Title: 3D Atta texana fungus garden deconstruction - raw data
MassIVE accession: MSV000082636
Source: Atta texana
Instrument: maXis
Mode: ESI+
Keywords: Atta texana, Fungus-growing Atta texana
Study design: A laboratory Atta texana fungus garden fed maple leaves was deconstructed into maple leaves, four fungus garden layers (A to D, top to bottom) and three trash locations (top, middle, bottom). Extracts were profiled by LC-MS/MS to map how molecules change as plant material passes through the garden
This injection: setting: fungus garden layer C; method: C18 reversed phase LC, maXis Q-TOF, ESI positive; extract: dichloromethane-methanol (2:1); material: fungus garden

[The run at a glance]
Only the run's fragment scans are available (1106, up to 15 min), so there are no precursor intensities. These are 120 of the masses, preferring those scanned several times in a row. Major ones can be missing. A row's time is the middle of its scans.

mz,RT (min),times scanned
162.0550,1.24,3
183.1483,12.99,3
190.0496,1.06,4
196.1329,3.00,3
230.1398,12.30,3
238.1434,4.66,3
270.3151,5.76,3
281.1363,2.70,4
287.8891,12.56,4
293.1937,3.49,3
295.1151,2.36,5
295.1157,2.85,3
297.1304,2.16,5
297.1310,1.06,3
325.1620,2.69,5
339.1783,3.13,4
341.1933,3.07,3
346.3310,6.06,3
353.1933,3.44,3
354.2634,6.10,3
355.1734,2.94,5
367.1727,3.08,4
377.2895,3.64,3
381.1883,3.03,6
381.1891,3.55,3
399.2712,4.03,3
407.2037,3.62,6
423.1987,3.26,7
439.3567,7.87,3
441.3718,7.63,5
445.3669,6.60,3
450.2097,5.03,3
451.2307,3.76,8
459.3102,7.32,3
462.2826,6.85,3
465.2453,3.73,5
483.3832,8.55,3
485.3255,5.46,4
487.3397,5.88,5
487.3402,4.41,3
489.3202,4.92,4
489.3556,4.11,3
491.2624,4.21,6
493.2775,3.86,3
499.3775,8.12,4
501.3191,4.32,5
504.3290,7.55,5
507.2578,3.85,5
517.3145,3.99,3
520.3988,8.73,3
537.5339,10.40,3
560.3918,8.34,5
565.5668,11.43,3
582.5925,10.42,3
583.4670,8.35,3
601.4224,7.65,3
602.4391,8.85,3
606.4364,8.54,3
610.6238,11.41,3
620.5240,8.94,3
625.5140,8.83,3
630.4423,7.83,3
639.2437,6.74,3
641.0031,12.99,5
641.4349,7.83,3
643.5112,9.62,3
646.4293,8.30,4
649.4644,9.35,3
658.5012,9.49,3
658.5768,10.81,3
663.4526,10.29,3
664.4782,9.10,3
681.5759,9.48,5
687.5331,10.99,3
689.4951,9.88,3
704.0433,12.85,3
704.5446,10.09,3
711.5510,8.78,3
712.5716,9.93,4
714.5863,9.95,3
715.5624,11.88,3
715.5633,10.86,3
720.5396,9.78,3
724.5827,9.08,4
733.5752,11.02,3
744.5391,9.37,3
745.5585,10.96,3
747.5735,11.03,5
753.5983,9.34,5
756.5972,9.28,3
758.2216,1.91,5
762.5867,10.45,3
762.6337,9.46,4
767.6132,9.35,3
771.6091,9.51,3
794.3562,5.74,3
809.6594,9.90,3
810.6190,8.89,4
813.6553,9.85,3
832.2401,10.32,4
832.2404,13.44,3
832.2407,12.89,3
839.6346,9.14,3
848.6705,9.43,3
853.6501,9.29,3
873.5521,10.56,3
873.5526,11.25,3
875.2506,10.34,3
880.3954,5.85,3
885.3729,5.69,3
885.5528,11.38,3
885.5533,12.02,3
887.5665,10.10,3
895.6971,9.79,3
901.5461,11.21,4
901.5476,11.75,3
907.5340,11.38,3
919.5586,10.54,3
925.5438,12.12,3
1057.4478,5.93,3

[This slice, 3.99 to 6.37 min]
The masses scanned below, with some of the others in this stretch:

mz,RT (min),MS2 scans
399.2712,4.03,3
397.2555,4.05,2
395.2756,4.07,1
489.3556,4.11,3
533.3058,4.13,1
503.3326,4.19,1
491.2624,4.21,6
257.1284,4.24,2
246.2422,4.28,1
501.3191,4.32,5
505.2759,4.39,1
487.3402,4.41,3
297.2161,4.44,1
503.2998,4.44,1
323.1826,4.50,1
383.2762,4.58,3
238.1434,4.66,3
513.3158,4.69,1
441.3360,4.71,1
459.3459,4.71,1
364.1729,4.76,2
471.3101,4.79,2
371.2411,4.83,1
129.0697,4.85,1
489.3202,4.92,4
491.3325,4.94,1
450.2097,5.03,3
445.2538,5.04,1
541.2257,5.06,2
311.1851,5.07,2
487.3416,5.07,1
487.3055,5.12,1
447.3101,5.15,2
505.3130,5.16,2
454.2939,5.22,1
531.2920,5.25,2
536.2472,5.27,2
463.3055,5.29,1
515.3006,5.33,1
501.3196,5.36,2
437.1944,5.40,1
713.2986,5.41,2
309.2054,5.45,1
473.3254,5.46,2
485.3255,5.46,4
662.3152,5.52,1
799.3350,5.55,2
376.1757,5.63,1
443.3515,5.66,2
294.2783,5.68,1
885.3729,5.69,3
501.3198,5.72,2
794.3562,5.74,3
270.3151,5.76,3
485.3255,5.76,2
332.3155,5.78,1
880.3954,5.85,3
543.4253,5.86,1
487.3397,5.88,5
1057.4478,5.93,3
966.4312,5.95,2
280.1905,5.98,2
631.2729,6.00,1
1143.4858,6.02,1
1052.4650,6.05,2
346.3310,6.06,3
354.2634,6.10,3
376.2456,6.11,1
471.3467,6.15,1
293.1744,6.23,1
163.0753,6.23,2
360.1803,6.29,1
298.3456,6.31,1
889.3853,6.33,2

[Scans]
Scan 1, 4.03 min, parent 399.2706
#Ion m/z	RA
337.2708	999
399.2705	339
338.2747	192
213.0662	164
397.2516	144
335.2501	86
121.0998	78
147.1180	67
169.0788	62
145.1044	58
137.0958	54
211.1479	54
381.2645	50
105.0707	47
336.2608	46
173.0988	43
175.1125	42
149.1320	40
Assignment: Ion formula probably C20H40NaO6+. This scan alone may not settle the call.
Fragment ions: 399.2705 precursor; 337.2708 C19H38NaO3+ loss of CH2O3; 211.1479 C16H19+; 175.1125 C12H15O+; 149.1320 C11H17+; 137.0958 C9H13O+; 105.0707 C8H9+

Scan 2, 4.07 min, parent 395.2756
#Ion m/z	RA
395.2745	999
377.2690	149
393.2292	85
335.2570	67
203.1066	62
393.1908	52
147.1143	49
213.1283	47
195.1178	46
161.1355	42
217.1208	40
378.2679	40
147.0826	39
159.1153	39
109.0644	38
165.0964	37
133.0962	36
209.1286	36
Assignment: Ion formula probably C21H40NaO5+. This ion alone may not settle the call.

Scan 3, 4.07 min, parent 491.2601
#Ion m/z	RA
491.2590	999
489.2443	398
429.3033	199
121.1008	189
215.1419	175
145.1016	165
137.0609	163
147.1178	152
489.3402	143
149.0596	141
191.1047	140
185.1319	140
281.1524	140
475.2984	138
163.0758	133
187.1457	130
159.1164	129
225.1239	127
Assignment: Ion formula probably C25H40NaO8+.

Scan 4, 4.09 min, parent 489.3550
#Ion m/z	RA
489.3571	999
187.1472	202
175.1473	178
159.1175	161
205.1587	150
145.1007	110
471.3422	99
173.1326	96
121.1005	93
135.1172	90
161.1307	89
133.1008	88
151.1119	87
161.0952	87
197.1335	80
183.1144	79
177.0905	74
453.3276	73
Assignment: Ion formula probably C30H49O5+.
Fragment ions: 489.3571 precursor; 205.1587 C14H21O+; 187.1472 C14H19+; 177.0905 C11H13O2+; 175.1473 C13H19+; 173.1326 C13H17+; 161.0952 C11H13O+; 159.1175 C12H15+; 151.1119 C10H15O+; 145.1007 C11H13+; 135.1172 C10H15+; 133.1008 C10H13+; 121.1005 C9H13+

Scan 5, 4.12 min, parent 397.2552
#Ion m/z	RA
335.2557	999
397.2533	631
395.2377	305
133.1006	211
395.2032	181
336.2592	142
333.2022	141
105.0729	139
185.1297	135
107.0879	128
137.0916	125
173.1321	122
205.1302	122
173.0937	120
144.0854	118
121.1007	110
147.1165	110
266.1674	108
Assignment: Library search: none. Formula: undetermined. Small ions: 173.1321 C13H17+, 147.1165 C11H15+, 133.1006 C10H13+, 121.1007 C9H13+.

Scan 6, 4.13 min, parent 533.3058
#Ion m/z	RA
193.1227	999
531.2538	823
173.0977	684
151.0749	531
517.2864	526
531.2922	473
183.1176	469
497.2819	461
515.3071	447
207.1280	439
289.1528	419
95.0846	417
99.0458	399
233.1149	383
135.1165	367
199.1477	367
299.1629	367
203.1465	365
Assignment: Ion formula probably C28H46NaO8+. This scan alone may not settle the call.

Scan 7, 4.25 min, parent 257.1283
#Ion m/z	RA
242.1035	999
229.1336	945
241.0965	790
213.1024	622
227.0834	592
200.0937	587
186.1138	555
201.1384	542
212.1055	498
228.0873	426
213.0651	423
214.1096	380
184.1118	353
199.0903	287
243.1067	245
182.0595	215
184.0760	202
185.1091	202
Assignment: Ion formula probably C15H17N2O2+.
Fragment ions: 241.0965 C14H13N2O2+ loss of CH4; 229.1336 C14H17N2O+ loss of CO; 214.1096 C13H14N2O+•; 213.1024 C13H13N2O+ loss of C2H4O; 213.0651 C12H9N2O2+ loss of C3H8; 201.1384 C13H17N2+ loss of C2O2; 200.0937 C12H12N2O+•; 184.1118 C13H14N+ loss of C2H3NO2; 184.0760 C12H10NO+ loss of C3H7NO; 182.0595 C12H8NO+ loss of C3H9NO

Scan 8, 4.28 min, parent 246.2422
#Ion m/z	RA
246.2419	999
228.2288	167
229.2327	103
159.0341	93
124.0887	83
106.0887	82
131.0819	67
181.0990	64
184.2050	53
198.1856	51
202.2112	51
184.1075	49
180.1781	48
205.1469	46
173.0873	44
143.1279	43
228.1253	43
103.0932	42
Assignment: Ion formula probably C14H32NO2+.

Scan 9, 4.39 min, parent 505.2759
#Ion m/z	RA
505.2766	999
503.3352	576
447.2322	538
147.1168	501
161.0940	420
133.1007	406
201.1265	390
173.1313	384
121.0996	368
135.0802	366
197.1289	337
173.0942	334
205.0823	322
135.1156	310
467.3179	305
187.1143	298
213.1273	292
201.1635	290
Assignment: Ion formula probably C26H42NaO8+.
Fragment ions: 505.2766 precursor; 213.1273 C15H17O+; 205.0823 C10H14NaO3+; 201.1635 C15H21+; 201.1265 C14H17O+; 173.0942 C10H14NaO+; 161.0940 C9H14NaO+; 147.1168 C11H15+; 135.0802 C9H11O+; 133.1007 C10H13+

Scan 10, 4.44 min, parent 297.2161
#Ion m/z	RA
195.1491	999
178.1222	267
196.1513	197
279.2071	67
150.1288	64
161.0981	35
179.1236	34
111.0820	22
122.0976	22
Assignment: Ion C16H29N2O3+, likely [M+H]+ of C16H28N2O3; structure open.
Fragment ions: 279.2071 C16H27N2O2+ loss of H2O; 195.1491 C11H19N2O+; 178.1222 C11H16NO+

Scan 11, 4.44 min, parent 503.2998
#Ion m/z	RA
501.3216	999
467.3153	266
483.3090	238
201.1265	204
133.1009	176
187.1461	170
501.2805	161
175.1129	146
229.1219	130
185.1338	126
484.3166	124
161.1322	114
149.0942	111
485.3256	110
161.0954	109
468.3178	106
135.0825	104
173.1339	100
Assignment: Composition C29H43O7+; not identified further. Some main peaks are unassigned, so the spectrum may be mixed.

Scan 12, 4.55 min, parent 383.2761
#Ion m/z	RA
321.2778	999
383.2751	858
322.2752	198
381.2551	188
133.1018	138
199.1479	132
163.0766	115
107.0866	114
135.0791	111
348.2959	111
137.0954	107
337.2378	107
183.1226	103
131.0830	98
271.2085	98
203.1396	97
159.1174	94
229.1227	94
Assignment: Ion formula probably C20H40NaO5+. This ion alone may not settle the call.
Fragment ions: 383.2751 precursor; 321.2778 C19H38NaO2+ loss of CH2O3; 199.1479 C15H19+; 159.1174 C12H15+; 137.0954 C9H13O+; 133.1018 C10H13+

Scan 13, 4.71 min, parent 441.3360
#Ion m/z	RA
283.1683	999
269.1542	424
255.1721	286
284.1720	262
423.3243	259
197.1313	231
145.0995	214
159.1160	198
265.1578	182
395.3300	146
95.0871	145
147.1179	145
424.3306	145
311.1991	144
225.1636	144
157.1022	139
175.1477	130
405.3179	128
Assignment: Composition C29H45O3+; not identified further.
Fragment ions: 423.3243 C29H43O2+ loss of H2O; 395.3300 C28H43O+ loss of CH2O2; 311.1991 C21H27O2+; 283.1683 C19H23O2+; 269.1542 C18H21O2+; 225.1636 C17H21+; 197.1313 C15H17+; 175.1477 C13H19+; 159.1160 C12H15+

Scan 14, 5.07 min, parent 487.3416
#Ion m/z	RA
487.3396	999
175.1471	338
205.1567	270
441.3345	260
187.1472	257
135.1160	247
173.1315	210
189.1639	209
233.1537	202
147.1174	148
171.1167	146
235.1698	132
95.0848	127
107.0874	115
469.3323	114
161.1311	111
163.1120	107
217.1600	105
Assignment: Ion C30H47O5+, likely [M+H]+ of C30H46O5; structure open. Likely class: Prenol lipids.
Fragment ions: 487.3396 precursor; 469.3323 C30H45O4+ loss of H2O; 441.3345 C29H45O3+ loss of CH2O2; 235.1698 C15H23O2+; 233.1537 C15H21O2+; 189.1639 C14H21+; 187.1472 C14H19+; 175.1471 C13H19+; 173.1315 C13H17+; 171.1167 C13H15+; 163.1120 C11H15O+; 147.1174 C11H15+; 135.1160 C10H15+; 95.0848 C7H11+

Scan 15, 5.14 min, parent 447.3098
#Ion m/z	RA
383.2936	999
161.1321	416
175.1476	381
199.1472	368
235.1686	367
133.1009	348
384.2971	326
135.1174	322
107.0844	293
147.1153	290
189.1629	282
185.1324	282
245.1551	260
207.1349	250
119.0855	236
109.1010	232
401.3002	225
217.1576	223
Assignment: Composition C27H43O5+; not identified further.
Fragment ions: 383.2936 C26H39O2+ loss of CH2O2 + H2O; 235.1686 C15H23O2+; 217.1576 C15H21O+; 199.1472 C15H19+; 189.1629 C14H21+; 185.1324 C14H17+; 175.1476 C13H19+; 161.1321 C12H17+; 135.1174 C10H15+; 133.1009 C10H13+; 119.0855 C9H11+; 109.1010 C8H13+

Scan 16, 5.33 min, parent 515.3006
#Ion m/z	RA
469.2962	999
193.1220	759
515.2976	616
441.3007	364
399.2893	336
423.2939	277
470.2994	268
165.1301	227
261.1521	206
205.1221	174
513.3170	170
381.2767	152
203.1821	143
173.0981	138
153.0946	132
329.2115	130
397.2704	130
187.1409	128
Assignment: Composition C30H43O7+; not identified further.
Fragment ions: 515.2976 precursor; 469.2962 C29H41O5+ loss of CH2O2; 441.3007 C28H41O4+ loss of C2H2O3; 399.2893 C26H39O3+; 381.2767 C26H37O2+; 329.2115 C21H29O3+; 205.1221 C13H17O2+; 193.1220 C12H17O2+

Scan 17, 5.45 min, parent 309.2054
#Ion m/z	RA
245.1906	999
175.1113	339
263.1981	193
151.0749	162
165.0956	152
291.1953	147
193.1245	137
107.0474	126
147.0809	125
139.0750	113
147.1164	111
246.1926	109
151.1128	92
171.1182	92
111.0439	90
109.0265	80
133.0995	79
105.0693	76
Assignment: Composition C18H29O4+; not identified further.
Fragment ions: 291.1953 C18H27O3+ loss of H2O; 245.1906 C17H25O+ loss of CH2O2 + H2O; 175.1113 C12H15O+; 151.0749 C9H11O2+; 147.1164 C11H15+; 147.0809 C10H11O+; 139.0750 C8H11O2+; 111.0439 C6H7O2+; 105.0693 C8H9+

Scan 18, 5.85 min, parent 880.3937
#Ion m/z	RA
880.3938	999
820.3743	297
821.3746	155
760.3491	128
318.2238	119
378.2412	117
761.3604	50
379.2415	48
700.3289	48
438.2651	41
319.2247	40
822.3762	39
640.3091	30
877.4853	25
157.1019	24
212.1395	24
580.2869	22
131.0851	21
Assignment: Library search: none. Formula: undetermined. Neutral losses: C2H4O2 to 820.3743, C6H12O6 to 700.3289. Small ions: 157.1019 C12H13+, 131.0851 C10H11+.

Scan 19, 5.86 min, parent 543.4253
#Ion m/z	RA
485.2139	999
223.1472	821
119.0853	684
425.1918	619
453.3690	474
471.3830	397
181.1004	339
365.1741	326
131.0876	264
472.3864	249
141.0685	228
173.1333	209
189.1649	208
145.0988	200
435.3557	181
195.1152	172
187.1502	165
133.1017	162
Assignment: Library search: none. Formula: undetermined. Small ions: 133.1017 C10H13+, 119.0853 C9H11+.

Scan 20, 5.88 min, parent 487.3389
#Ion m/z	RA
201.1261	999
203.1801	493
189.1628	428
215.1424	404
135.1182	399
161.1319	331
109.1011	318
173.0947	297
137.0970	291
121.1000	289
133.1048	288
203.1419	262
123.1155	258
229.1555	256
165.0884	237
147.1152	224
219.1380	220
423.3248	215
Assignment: Composition C30H47O5+; not identified further. This scan alone may not settle the call.

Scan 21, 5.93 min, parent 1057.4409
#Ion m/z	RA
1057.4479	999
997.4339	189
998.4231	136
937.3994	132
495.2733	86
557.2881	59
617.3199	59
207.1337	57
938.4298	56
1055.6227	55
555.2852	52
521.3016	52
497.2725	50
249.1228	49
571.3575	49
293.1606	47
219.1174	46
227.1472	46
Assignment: Ion formula probably C48H74NaO24+. This scan alone may not settle the call.

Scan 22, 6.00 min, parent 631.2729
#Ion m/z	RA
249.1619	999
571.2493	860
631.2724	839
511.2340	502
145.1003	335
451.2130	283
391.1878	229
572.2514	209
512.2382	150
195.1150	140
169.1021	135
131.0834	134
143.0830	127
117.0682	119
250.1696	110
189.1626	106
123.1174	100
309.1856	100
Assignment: Ion formula probably C31H44NaO12+.
Fragment ions: 631.2724 precursor; 571.2493 C29H40NaO10+ loss of C2H4O2; 511.2340 C29H35O8+; 451.2130 C18H36NaO11+; 391.1878 C23H28NaO4+; 309.1856 C21H25O2+; 145.1003 C11H13+; 123.1174 C9H15+

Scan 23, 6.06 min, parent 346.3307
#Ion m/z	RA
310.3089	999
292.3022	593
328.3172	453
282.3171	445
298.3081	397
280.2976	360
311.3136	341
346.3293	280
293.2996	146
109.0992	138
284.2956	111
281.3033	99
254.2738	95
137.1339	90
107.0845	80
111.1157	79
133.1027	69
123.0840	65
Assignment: Composition C20H44NO3+; not identified further. This scan alone may not settle the call.

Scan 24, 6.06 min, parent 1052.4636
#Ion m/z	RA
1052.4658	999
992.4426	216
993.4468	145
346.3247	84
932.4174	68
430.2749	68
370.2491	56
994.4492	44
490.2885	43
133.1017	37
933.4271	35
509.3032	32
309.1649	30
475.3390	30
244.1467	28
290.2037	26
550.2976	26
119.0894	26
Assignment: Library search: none. Formula: undetermined. Neutral losses: C2H4O2 to 992.4426. Small ions: 133.1017 C10H13+.

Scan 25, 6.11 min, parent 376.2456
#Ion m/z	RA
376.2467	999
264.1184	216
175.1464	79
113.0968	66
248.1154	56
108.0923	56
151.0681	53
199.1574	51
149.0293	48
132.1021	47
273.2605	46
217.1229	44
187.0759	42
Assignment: Ion formula probably C20H35NNaO4+. This ion alone may not settle the call.

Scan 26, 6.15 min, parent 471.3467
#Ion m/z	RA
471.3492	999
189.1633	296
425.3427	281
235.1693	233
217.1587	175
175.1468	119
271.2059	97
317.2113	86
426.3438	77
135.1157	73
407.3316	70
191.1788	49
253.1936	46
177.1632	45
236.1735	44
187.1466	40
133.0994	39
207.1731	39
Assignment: [M+H]+ of C30H46O4, probably enoxolone, CC1(C(=O)O)CCC2(C)CCC3(C)C(=CC(=O)C4C5(C)CCC(O)C(C)(C)C5CCC43C)C2C1. Likely class: Prenol lipids.
Fragment ions: 471.3492 precursor; 425.3427 C29H45O2+ loss of CH2O2; 407.3316 C29H43O+ loss of CH2O2 + H2O; 317.2113 C20H29O3+; 271.2059 C19H27O+; 253.1936 C19H25+; 235.1693 C15H23O2+; 217.1587 C15H21O+; 207.1731 C14H23O+; 191.1788 C14H23+; 189.1633 C14H21+; 177.1632 C13H21+
Candidates for C30H46O4 [M+H]+, with the chance of each: 0.86 enoxolone, CC1(C(=O)O)CCC2(C)CCC3(C)C(=CC(=O)C4C5(C)CCC(O)C(C)(C)C5CCC43C)C2C1; 0.14 none of these

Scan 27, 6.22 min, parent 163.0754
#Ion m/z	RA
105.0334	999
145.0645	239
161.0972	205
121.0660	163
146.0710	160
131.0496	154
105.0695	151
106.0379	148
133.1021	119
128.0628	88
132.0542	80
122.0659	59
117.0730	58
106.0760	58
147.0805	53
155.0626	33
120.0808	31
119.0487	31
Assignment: [M+H]+ of C10H10O2, probably Benzoylacetone, CC(=O)CC(=O)c1ccccc1.
Fragment ions: 145.0645 C10H9O+ loss of H2O; 131.0496 C9H7O+ loss of CH4O; 105.0695 C8H9+ loss of C2H2O2; 105.0334 C7H5O+ benzoyl
Candidates for C10H10O2 [M+H]+, with the chance of each: 0.75 Benzoylacetone, CC(=O)CC(=O)c1ccccc1; 0.25 none of these

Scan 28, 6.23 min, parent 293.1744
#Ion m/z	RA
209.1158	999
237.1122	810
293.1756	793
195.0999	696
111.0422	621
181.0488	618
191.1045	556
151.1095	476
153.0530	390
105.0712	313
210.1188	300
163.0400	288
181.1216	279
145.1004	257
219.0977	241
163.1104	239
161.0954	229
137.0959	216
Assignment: Ion formula probably C17H25O4+.

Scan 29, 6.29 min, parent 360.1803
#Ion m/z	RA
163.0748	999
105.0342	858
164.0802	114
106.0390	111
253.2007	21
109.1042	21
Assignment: [M+NH4]+ of C20H22O5; best candidate, uncertain: Di(propylene glycol) dibenzoate, CC(COCC(C)OC(=O)c1ccccc1)OC(=O)c1ccccc1. Likely class: Benzene and substituted derivatives.
Fragment ions: 163.0748 C10H11O2+; 105.0342 C7H5O+
Candidates for C20H22O5 [M+NH4]+, with the chance of each: 0.62 Di(propylene glycol) dibenzoate, CC(COCC(C)OC(=O)c1ccccc1)OC(=O)c1ccccc1; 0.14 2-(2-benzoyloxypropoxy)propyl benzoate, CC(COC(=O)c1ccccc1)OCC(C)OC(=O)c1ccccc1; 0.06 2-(1-benzoyloxypropan-2-yloxy)propyl benzoate, CC(COC(=O)c1ccccc1)OC(C)COC(=O)c1ccccc1; 0.04 3-(3-benzoyloxypropoxy)propyl benzoate, O=C(OCCCOCCCOC(=O)c1ccccc1)c1ccccc1; 0.14 none of these

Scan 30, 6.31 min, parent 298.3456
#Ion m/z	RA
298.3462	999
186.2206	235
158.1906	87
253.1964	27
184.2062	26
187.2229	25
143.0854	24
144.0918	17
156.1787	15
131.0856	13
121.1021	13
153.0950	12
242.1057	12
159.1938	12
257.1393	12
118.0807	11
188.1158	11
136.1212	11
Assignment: Composition C20H44N+; not identified further. Likely class: Organonitrogen compounds. This scan alone may not settle the call.
Fragment ions: 298.3462 precursor; 186.2206 C12H28N+; 184.2062 C12H26N+; 158.1906 C10H24N+

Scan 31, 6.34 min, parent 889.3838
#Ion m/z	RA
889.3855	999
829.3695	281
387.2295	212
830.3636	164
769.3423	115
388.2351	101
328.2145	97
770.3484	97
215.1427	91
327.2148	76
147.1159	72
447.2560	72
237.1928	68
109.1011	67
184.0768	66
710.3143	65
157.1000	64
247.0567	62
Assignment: Ion formula probably C43H62NaO18+. This scan alone may not settle the call.
Fragment ions: 889.3855 precursor; 447.2560 C20H40NaO9+; 247.0567 C11H12NaO5+; 215.1427 C15H19O+; 147.1159 C11H15+; 109.1011 C8H13+

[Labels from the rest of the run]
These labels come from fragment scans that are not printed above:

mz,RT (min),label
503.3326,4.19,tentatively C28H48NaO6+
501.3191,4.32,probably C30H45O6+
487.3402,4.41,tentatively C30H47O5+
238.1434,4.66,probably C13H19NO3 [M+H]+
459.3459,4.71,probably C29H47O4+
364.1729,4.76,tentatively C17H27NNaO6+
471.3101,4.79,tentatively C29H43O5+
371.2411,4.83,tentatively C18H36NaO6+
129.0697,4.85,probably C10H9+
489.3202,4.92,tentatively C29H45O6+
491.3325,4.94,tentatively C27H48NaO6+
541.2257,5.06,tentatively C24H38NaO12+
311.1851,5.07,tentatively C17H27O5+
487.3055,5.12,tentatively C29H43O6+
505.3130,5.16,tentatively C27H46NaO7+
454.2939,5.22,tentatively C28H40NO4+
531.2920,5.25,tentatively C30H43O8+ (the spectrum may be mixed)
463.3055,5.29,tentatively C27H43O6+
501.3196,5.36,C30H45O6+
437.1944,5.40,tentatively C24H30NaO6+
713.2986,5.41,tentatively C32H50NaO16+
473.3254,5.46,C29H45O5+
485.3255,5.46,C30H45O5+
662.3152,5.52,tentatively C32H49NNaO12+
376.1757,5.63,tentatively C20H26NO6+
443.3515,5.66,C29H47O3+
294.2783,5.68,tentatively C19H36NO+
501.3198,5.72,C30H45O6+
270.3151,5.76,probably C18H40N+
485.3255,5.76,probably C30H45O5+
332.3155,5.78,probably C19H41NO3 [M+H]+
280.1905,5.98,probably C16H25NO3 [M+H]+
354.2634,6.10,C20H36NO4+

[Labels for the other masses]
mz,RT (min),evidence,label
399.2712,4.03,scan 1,tentatively C20H40NaO6+
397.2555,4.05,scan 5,unassigned
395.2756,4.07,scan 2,tentatively C21H40NaO5+
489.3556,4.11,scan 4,tentatively C30H49O5+
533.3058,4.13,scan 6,tentatively C28H46NaO8+
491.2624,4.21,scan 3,tentatively C25H40NaO8+
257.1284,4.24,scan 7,tentatively C15H17N2O2+
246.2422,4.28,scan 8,tentatively C14H32NO2+
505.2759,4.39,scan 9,tentatively C26H42NaO8+
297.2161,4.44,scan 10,probably C16H28N2O3 [M+H]+
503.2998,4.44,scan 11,probably C29H43O7+ (the spectrum may be mixed)
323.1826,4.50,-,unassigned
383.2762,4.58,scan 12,tentatively C20H40NaO5+
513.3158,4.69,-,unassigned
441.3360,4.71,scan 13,C29H45O3+
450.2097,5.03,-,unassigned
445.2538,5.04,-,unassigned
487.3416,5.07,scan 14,probably C30H46O5 [M+H]+
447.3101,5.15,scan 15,C27H43O5+
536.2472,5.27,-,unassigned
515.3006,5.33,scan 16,C30H43O7+
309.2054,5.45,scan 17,C18H29O4+
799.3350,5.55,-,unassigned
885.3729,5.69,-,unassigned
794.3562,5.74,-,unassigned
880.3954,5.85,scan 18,unassigned
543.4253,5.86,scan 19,unassigned
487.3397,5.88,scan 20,probably C30H47O5+
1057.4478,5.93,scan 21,tentatively C48H74NaO24+
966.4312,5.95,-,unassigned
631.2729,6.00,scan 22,tentatively C31H44NaO12+
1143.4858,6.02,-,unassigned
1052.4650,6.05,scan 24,unassigned
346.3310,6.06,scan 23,probably C20H44NO3+
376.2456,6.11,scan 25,tentatively C20H35NNaO4+
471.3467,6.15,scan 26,"likely enoxolone, C30H46O4 [M+H]+"
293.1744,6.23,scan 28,tentatively C17H25O4+
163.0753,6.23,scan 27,"likely Benzoylacetone, C10H10O2 [M+H]+"
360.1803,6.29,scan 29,"tentatively Di(propylene glycol) dibenzoate, C20H22O5 [M+NH4]+, usually a lab contaminant"
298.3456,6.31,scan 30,probably C20H44N+
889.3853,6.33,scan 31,tentatively C43H62NaO18+